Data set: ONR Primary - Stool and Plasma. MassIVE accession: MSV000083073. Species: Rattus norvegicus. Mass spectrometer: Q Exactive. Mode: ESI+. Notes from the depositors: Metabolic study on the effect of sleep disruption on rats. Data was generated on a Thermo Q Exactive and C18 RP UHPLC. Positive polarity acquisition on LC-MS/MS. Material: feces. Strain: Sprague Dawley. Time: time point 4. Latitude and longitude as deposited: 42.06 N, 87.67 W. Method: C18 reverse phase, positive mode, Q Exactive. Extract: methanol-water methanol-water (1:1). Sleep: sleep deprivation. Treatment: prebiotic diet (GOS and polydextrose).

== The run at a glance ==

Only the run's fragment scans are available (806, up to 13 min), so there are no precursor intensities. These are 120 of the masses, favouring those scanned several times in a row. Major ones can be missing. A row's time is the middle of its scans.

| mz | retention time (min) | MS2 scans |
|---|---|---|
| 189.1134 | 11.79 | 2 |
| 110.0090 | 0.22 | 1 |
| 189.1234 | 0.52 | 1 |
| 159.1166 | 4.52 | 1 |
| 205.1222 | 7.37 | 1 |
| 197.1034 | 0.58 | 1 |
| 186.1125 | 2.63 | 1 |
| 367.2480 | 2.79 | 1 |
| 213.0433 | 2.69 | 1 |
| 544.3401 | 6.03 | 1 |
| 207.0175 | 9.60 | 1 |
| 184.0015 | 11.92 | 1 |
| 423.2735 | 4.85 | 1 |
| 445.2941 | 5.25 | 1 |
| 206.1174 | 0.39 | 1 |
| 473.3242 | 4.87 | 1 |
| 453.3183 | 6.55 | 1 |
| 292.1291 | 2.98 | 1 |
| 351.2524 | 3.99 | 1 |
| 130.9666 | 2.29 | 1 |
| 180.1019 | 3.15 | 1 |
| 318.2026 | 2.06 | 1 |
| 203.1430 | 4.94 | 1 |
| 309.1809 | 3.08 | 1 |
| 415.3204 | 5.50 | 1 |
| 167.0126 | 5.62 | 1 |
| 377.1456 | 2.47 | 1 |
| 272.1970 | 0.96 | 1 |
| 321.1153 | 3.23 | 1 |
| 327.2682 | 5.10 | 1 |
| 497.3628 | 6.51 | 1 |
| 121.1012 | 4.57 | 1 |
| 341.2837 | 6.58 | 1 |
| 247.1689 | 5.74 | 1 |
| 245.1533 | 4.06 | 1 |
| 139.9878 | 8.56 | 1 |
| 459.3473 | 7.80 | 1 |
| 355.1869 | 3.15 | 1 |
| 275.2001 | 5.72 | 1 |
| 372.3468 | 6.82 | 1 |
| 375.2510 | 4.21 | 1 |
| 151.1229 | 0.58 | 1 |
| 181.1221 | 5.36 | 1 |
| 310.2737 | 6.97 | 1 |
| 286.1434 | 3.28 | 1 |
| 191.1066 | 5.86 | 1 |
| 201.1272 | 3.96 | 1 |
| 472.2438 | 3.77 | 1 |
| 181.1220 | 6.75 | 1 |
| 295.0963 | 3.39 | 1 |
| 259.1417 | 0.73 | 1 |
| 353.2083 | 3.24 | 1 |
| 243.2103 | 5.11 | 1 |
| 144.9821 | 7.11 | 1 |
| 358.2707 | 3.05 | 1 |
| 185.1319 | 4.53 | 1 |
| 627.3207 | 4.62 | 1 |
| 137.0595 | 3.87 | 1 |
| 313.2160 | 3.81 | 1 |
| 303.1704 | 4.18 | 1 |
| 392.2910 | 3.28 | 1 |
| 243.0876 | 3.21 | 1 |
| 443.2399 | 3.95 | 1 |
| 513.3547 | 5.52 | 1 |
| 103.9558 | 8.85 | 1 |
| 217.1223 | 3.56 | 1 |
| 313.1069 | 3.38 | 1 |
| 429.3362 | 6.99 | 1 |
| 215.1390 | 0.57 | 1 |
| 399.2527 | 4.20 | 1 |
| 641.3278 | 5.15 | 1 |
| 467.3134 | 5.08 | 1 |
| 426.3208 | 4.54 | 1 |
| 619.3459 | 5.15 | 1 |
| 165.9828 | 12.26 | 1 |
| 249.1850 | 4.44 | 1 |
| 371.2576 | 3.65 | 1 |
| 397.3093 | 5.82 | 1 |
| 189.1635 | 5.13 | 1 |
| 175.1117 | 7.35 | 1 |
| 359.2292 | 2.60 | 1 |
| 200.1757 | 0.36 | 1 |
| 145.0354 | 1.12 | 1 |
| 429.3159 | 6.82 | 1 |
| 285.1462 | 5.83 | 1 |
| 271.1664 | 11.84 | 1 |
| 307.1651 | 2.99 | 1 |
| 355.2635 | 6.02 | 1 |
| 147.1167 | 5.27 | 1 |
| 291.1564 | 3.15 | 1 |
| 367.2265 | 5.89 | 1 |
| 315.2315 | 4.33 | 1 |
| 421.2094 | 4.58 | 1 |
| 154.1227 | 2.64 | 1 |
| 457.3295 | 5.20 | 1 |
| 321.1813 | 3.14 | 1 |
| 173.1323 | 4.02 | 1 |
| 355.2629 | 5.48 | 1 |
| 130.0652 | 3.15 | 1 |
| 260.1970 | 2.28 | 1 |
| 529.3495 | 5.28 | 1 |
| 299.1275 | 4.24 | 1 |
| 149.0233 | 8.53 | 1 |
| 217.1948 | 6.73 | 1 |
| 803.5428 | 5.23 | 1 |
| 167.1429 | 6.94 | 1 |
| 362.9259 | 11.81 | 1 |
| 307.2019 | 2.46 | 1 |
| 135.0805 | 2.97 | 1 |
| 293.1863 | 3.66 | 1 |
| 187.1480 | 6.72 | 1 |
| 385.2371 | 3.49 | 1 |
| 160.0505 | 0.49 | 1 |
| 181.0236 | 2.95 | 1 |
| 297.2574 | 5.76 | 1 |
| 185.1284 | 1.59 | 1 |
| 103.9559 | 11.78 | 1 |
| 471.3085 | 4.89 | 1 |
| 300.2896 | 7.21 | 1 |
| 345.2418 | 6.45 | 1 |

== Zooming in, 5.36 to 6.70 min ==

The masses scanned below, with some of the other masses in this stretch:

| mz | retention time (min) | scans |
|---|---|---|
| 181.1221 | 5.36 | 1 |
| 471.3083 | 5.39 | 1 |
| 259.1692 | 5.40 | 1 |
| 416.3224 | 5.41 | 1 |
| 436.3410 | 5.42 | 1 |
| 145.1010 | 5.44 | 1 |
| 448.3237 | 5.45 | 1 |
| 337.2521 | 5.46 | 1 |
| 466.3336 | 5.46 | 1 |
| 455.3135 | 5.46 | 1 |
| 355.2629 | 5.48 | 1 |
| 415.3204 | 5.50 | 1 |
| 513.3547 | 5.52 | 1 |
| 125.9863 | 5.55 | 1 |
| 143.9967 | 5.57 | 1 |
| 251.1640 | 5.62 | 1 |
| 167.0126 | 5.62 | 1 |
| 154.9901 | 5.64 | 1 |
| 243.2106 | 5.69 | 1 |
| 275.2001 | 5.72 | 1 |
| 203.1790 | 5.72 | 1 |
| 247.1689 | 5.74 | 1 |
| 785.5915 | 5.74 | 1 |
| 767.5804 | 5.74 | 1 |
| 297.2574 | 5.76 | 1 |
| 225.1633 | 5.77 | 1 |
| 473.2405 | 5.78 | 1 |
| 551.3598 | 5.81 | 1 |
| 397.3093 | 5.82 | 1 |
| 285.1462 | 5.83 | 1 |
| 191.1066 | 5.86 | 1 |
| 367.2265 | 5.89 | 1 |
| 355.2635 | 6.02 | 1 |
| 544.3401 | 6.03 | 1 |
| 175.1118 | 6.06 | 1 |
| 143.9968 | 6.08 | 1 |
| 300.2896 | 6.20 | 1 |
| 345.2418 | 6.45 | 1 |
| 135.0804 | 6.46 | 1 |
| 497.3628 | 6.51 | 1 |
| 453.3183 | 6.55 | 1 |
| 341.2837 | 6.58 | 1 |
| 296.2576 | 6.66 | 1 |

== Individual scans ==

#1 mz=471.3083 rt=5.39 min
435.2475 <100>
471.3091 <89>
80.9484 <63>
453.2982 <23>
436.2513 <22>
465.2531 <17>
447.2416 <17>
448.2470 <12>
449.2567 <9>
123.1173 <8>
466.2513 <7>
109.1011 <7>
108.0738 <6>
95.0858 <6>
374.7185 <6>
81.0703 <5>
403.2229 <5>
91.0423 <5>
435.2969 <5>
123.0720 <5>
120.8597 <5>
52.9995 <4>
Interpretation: Tentative composition C29H43O5+. A better scan would help confirm this. Some main peaks are unassigned, so the spectrum may be mixed.

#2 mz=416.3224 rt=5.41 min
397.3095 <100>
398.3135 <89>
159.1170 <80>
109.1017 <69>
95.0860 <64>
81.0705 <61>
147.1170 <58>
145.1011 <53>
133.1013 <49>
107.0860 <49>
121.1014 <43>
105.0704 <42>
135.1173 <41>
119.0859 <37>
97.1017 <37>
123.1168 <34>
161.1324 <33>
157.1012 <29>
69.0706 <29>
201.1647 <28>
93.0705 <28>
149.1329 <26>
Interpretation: Tentative composition C27H43O3+. The selected precursor is its M+1 isotope peak. Estimated probability 0.61.

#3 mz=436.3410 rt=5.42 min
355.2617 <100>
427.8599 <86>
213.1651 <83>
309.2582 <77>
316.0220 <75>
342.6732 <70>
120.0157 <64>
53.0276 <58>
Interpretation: Ion formula C26H46NO4+; adduct and structure open. A better scan would help confirm this.

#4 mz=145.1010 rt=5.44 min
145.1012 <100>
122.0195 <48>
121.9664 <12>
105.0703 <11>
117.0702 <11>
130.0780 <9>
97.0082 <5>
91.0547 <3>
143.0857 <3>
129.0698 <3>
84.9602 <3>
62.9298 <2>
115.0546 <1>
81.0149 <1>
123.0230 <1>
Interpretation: Ion formula C11H13+; adduct and structure open.

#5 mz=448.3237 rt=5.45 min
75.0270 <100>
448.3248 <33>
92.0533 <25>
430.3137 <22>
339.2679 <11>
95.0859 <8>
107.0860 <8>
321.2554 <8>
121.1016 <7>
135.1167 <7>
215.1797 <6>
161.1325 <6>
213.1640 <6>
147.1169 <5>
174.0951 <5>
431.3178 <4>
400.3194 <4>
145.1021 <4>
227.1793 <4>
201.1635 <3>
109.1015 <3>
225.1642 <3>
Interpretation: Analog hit: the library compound | CSCCNC1CCC2(C)C(C1)CC(O)C1C2CC(O)C2(C)C(C(C)CCC(=O)O)CCC12 | [M+H]+ | delta -34.0055 | -H2O2. (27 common, 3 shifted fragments) That gives C27H45NO2S ([M+H]+). Most simply H2O2 fewer, position undetermined. The scaffold is a hypothesis.
Peak assignments: 75.0270 C3H7S+ | 92.0533 C3H10NS+ | 95.0859 C7H11+ | 107.0860 C8H11+ | 109.1015 C8H13+ | 121.1016 C9H13+ | 135.1167 C10H15+ | 145.1021 C11H13+ | 147.1169 C11H15+ | 161.1325 C12H17+ | 201.1635 C15H21+ | 213.1640 C16H21+ | 225.1642 C17H21+ | 227.1793 C17H23+ | 430.3137 C27H44NOS+ loss of H2O | 448.3248 C27H46NO2S+ precursor

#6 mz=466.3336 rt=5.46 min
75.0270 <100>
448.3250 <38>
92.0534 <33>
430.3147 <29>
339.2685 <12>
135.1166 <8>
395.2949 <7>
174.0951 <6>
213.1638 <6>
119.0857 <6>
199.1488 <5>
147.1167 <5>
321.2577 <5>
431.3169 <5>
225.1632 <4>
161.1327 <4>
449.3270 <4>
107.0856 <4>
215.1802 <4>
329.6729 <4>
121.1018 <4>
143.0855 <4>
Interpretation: Tentatively CSCCNC(=O)CCC(C)C1CCC2C3CCC4CC(O)CCC4(C)C3CC(O)C12C or a related isomer (C27H47NO3S, [M+H]+). Estimated probability 0.52. Class: Steroids and steroid derivatives.
Candidates for C27H47NO3S [M+H]+, with the chance of each: CSCCNC(=O)CCC(C)C1CCC2C3CCC4CC(O)CCC4(C)C3CC(O)C12C, p=0.32 | CSCCNC(=O)CCC(C)C1CCC2C3C(O)CC4CC(O)CCC4(C)C3CCC12C, p=0.19 | not listed, p=0.49
Peak assignments: 75.0270 C3H7S+ | 92.0534 C3H10NS+ | 107.0856 C8H11+ | 119.0857 C9H11+ | 135.1166 C10H15+ | 147.1167 C11H15+ | 161.1327 C12H17+ | 174.0951 C8H16NOS+ | 199.1488 C15H19+ | 213.1638 C16H21+ | 215.1802 C16H23+ | 321.2577 C24H33+ | 339.2685 C24H35O+ | 430.3147 C27H44NOS+ loss of 2 H2O | 448.3250 C27H46NO2S+ loss of H2O

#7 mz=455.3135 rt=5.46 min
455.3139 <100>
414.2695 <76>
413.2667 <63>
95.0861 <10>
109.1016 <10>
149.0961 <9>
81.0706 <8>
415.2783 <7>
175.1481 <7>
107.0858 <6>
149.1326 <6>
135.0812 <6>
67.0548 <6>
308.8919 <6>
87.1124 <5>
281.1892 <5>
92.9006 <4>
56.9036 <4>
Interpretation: Tentative composition C27H44NaO4+. A better scan would help confirm this. Estimated probability 0.68.
Candidates for C27H44O4 [M+Na]+, with the chance of each: Calcitetrol, C=C1C(=CC=C2CCCC3(C)C2CCC3C(C)CCC(O)C(C)(C)O)CC(O)CC1O, p=0.11 | not listed, p=0.89
Peak assignments: 67.0548 C5H7+ | 81.0706 C6H9+ | 95.0861 C7H11+ | 107.0858 C8H11+ | 109.1016 C8H13+ | 135.0812 C9H11O+ | 149.0961 C10H13O+ | 149.1326 C11H17+ | 175.1481 C13H19+ | 281.1892 C18H26NaO+ | 413.2667 C24H38NaO4+ loss of C3H6 | 455.3139 C27H44NaO4+ precursor

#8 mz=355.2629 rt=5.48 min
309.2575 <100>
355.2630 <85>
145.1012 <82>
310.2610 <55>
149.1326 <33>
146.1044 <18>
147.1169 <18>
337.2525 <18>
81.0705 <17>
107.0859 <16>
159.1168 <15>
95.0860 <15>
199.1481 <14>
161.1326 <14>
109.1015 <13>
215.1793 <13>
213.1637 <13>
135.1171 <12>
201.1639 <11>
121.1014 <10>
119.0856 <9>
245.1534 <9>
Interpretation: Likely 12-Ketolithocholic acid, CC(CCC(=O)O)C1CCC2C3CCC4CC(O)CCC4(C)C3CC(=O)C12C (C24H38O4, [M+H-2H2O]+). Estimated probability 0.71. Class: Steroids and steroid derivatives.
Candidates for C24H38O4 [M+H-2H2O]+, with the chance of each: 12-Ketolithocholic acid, CC(CCC(=O)O)C1CCC2C3CCC4CC(O)CCC4(C)C3CC(=O)C12C, p=0.71 | not listed, p=0.29
Peak assignments: 81.0705 C6H9+ | 95.0860 C7H11+ | 107.0859 C8H11+ | 109.1015 C8H13+ | 119.0856 C9H11+ | 121.1014 C9H13+ | 135.1171 C10H15+ | 145.1012 C11H13+ | 147.1169 C11H15+ | 149.1326 C11H17+ | 159.1168 C12H15+ | 161.1326 C12H17+ | 199.1481 C15H19+ | 201.1639 C15H21+ | 213.1637 C16H21+ | 215.1793 C16H23+ | 245.1534 C16H21O2+ | 309.2575 C23H33+ loss of CH2O2 | 337.2525 C24H33O+ loss of H2O | 355.2630 C24H35O2+ precursor

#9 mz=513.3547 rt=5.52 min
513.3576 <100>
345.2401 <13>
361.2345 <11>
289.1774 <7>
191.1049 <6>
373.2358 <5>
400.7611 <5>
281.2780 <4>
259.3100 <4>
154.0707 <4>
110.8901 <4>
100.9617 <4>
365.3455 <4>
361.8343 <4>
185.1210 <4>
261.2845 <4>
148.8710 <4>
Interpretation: Ion C30H50NaO5+, likely [M+Na]+ of C30H50O5; structure open.

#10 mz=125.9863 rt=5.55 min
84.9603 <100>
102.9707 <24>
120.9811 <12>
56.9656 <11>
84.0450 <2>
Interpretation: Likely calcium adduct ion: CaC3H4NO2+. Estimated probability 0.65.

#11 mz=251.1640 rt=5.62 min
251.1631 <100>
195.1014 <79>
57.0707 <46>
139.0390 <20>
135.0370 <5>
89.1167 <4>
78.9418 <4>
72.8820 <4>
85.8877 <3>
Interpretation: Losses from the precursor: C4H8 to 195.1014. Low-mass fragments fit 139.0390 C7H7O3+.

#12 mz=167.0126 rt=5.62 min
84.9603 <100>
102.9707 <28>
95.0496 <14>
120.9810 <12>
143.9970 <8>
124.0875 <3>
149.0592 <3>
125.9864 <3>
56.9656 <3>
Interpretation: Reads as inorganic or metal-containing ion. Estimated probability 0.80.

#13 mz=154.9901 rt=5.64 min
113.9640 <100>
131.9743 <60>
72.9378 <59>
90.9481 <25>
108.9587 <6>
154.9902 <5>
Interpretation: Reads as inorganic or metal-containing ion. Estimated probability 0.80.

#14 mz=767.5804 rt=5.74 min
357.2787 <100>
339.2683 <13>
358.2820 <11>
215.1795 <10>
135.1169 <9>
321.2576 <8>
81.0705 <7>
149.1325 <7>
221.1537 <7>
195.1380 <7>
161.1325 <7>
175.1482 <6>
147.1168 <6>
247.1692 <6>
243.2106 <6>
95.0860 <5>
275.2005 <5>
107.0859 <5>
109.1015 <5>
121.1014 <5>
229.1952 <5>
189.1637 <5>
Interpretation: Tentatively CC(CCC(=O)OC1CCC2(C)C(CCC3C2CC(O)C2(C)C(C(C)CCC(=O)O)CCC32)C1)C1CCC2C3CCC4CC(O)CCC4(C)C3CC(O)C12C or a related isomer (C48H78O7, [M+H]+). Estimated probability 0.51. Class: Steroids and steroid derivatives.
Peak assignments: 81.0705 C6H9+ | 95.0860 C7H11+ | 107.0859 C8H11+ | 109.1015 C8H13+ | 121.1014 C9H13+ | 135.1169 C10H15+ | 147.1168 C11H15+ | 149.1325 C11H17+ | 161.1325 C12H17+ | 175.1482 C13H19+ | 189.1637 C14H21+ | 195.1380 C12H19O2+ | 215.1795 C16H23+ | 221.1537 C14H21O2+ | 229.1952 C17H25+ | 243.2106 C18H27+ | 247.1692 C16H23O2+ | 275.2005 C18H27O2+ | 321.2576 C24H33+ | 339.2683 C24H35O+ | 357.2787 C24H37O2+

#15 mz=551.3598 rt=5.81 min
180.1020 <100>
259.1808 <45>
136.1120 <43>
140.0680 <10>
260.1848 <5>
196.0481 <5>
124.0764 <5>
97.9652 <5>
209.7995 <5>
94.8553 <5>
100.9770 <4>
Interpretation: Low-mass fragments fit 136.1120 C9H14N+, 124.0764 C7H10NO+.

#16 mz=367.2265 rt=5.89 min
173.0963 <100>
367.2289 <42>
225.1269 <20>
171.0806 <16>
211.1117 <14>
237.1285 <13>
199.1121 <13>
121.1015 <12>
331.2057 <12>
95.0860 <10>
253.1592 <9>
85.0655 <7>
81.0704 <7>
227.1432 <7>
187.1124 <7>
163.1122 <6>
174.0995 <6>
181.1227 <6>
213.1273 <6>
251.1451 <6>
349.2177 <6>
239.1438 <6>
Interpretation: Ion formula C24H31O3+; adduct and structure open. Estimated probability 1.00. Class: Steroids and steroid derivatives.
Peak assignments: 81.0704 C6H9+ | 85.0655 C5H9O+ | 95.0860 C7H11+ | 121.1015 C9H13+ | 163.1122 C11H15O+ | 171.0806 C12H11O+ | 173.0963 C12H13O+ | 181.1227 C11H17O2+ | 187.1124 C13H15O+ | 199.1121 C14H15O+ | 211.1117 C15H15O+ | 213.1273 C15H17O+ | 227.1432 C16H19O+ | 237.1285 C17H17O+ | 239.1438 C17H19O+ | 253.1592 C18H21O+ | 331.2057 C24H27O+ loss of 2 H2O | 349.2177 C24H29O2+ loss of H2O | 367.2289 C24H31O3+ precursor

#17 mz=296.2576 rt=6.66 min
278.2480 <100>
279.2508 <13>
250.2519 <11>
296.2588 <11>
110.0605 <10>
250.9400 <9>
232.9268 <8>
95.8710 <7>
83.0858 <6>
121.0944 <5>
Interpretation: Ion formula C18H34NO2+; adduct and structure open. A better scan would help confirm this. Estimated probability 0.94.
Peak assignments: 83.0858 C6H11+ | 110.0605 C6H8NO+ | 278.2480 C18H32NO+ loss of H2O | 296.2588 C18H34NO2+ precursor

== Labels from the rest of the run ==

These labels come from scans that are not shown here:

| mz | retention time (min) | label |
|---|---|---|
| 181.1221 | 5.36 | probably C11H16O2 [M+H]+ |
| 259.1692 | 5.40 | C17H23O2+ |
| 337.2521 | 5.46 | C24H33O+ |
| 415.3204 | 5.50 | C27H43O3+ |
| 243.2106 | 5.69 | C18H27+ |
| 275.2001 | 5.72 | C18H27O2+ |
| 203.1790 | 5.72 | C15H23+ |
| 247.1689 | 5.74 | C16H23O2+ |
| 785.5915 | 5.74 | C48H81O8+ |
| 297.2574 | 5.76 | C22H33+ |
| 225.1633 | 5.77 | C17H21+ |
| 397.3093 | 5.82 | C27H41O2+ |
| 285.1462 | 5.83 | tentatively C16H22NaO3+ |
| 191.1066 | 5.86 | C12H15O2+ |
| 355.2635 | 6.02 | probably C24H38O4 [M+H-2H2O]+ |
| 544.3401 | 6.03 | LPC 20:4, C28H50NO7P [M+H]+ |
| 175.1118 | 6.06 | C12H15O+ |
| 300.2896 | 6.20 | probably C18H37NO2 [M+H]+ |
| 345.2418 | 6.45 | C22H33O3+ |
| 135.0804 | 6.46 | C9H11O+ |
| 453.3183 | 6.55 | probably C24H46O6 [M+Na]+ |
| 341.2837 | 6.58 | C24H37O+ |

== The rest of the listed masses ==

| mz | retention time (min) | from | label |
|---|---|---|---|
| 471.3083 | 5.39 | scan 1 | tentatively C29H43O5+ (the spectrum may be mixed) |
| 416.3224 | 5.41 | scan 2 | perhaps an isotope peak of C27H43O3+ |
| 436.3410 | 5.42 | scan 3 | probably C26H46NO4+ |
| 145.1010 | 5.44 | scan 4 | probably C11H13+ |
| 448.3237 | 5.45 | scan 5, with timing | probably [M+H-H2O]+ of the molecule that gives 466.3336 (C27H47NO3S) |
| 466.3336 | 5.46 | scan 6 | tentatively CSCCNC(=O)CCC(C)C1CCC2C3CCC4CC(O)CCC4(C)C3CC(O)C12C or an isomer, C27H47NO3S [M+H]+ |
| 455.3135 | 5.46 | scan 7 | tentatively C27H44NaO4+ |
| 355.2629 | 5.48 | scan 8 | likely 12-Ketolithocholic acid, C24H38O4 [M+H-2H2O]+ |
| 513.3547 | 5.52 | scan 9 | probably C30H50O5 [M+Na]+ |
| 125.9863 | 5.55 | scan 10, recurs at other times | probably a calcium adduct ion (perhaps background, or a peak's tail) |
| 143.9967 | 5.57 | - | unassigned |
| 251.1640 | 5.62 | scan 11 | unassigned |
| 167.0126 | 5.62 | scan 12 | probably an inorganic or metal-containing ion |
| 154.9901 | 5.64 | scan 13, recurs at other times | probably an inorganic or metal-containing ion (perhaps background, or a peak's tail) |
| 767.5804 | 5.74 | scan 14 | tentatively CC(CCC(=O)OC1CCC2(C)C(CCC3C2CC(O)C2(C)C(C(C)CCC(=O)O)CCC32)C1)C1CCC2C3CCC4CC(O)CCC4(C)C3CC(O)C12C or an isomer, C48H78O7 [M+H]+ |
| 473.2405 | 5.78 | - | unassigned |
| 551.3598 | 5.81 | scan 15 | unassigned |
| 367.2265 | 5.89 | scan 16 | C24H31O3+ |
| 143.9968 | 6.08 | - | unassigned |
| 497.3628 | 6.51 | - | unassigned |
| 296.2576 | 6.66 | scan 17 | probably C18H34NO2+ |

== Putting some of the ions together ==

- At 5.46 min, 2 masses probably come from one molecule, tentatively CSCCNC(=O)CCC(C)C1CCC2C3CCC4CC(O)CCC4(C)C3CC(O)C12C or an isomer (C27H47NO3S): 466.3336 [M+H]+ and 448.3237 [M+H-H2O]+.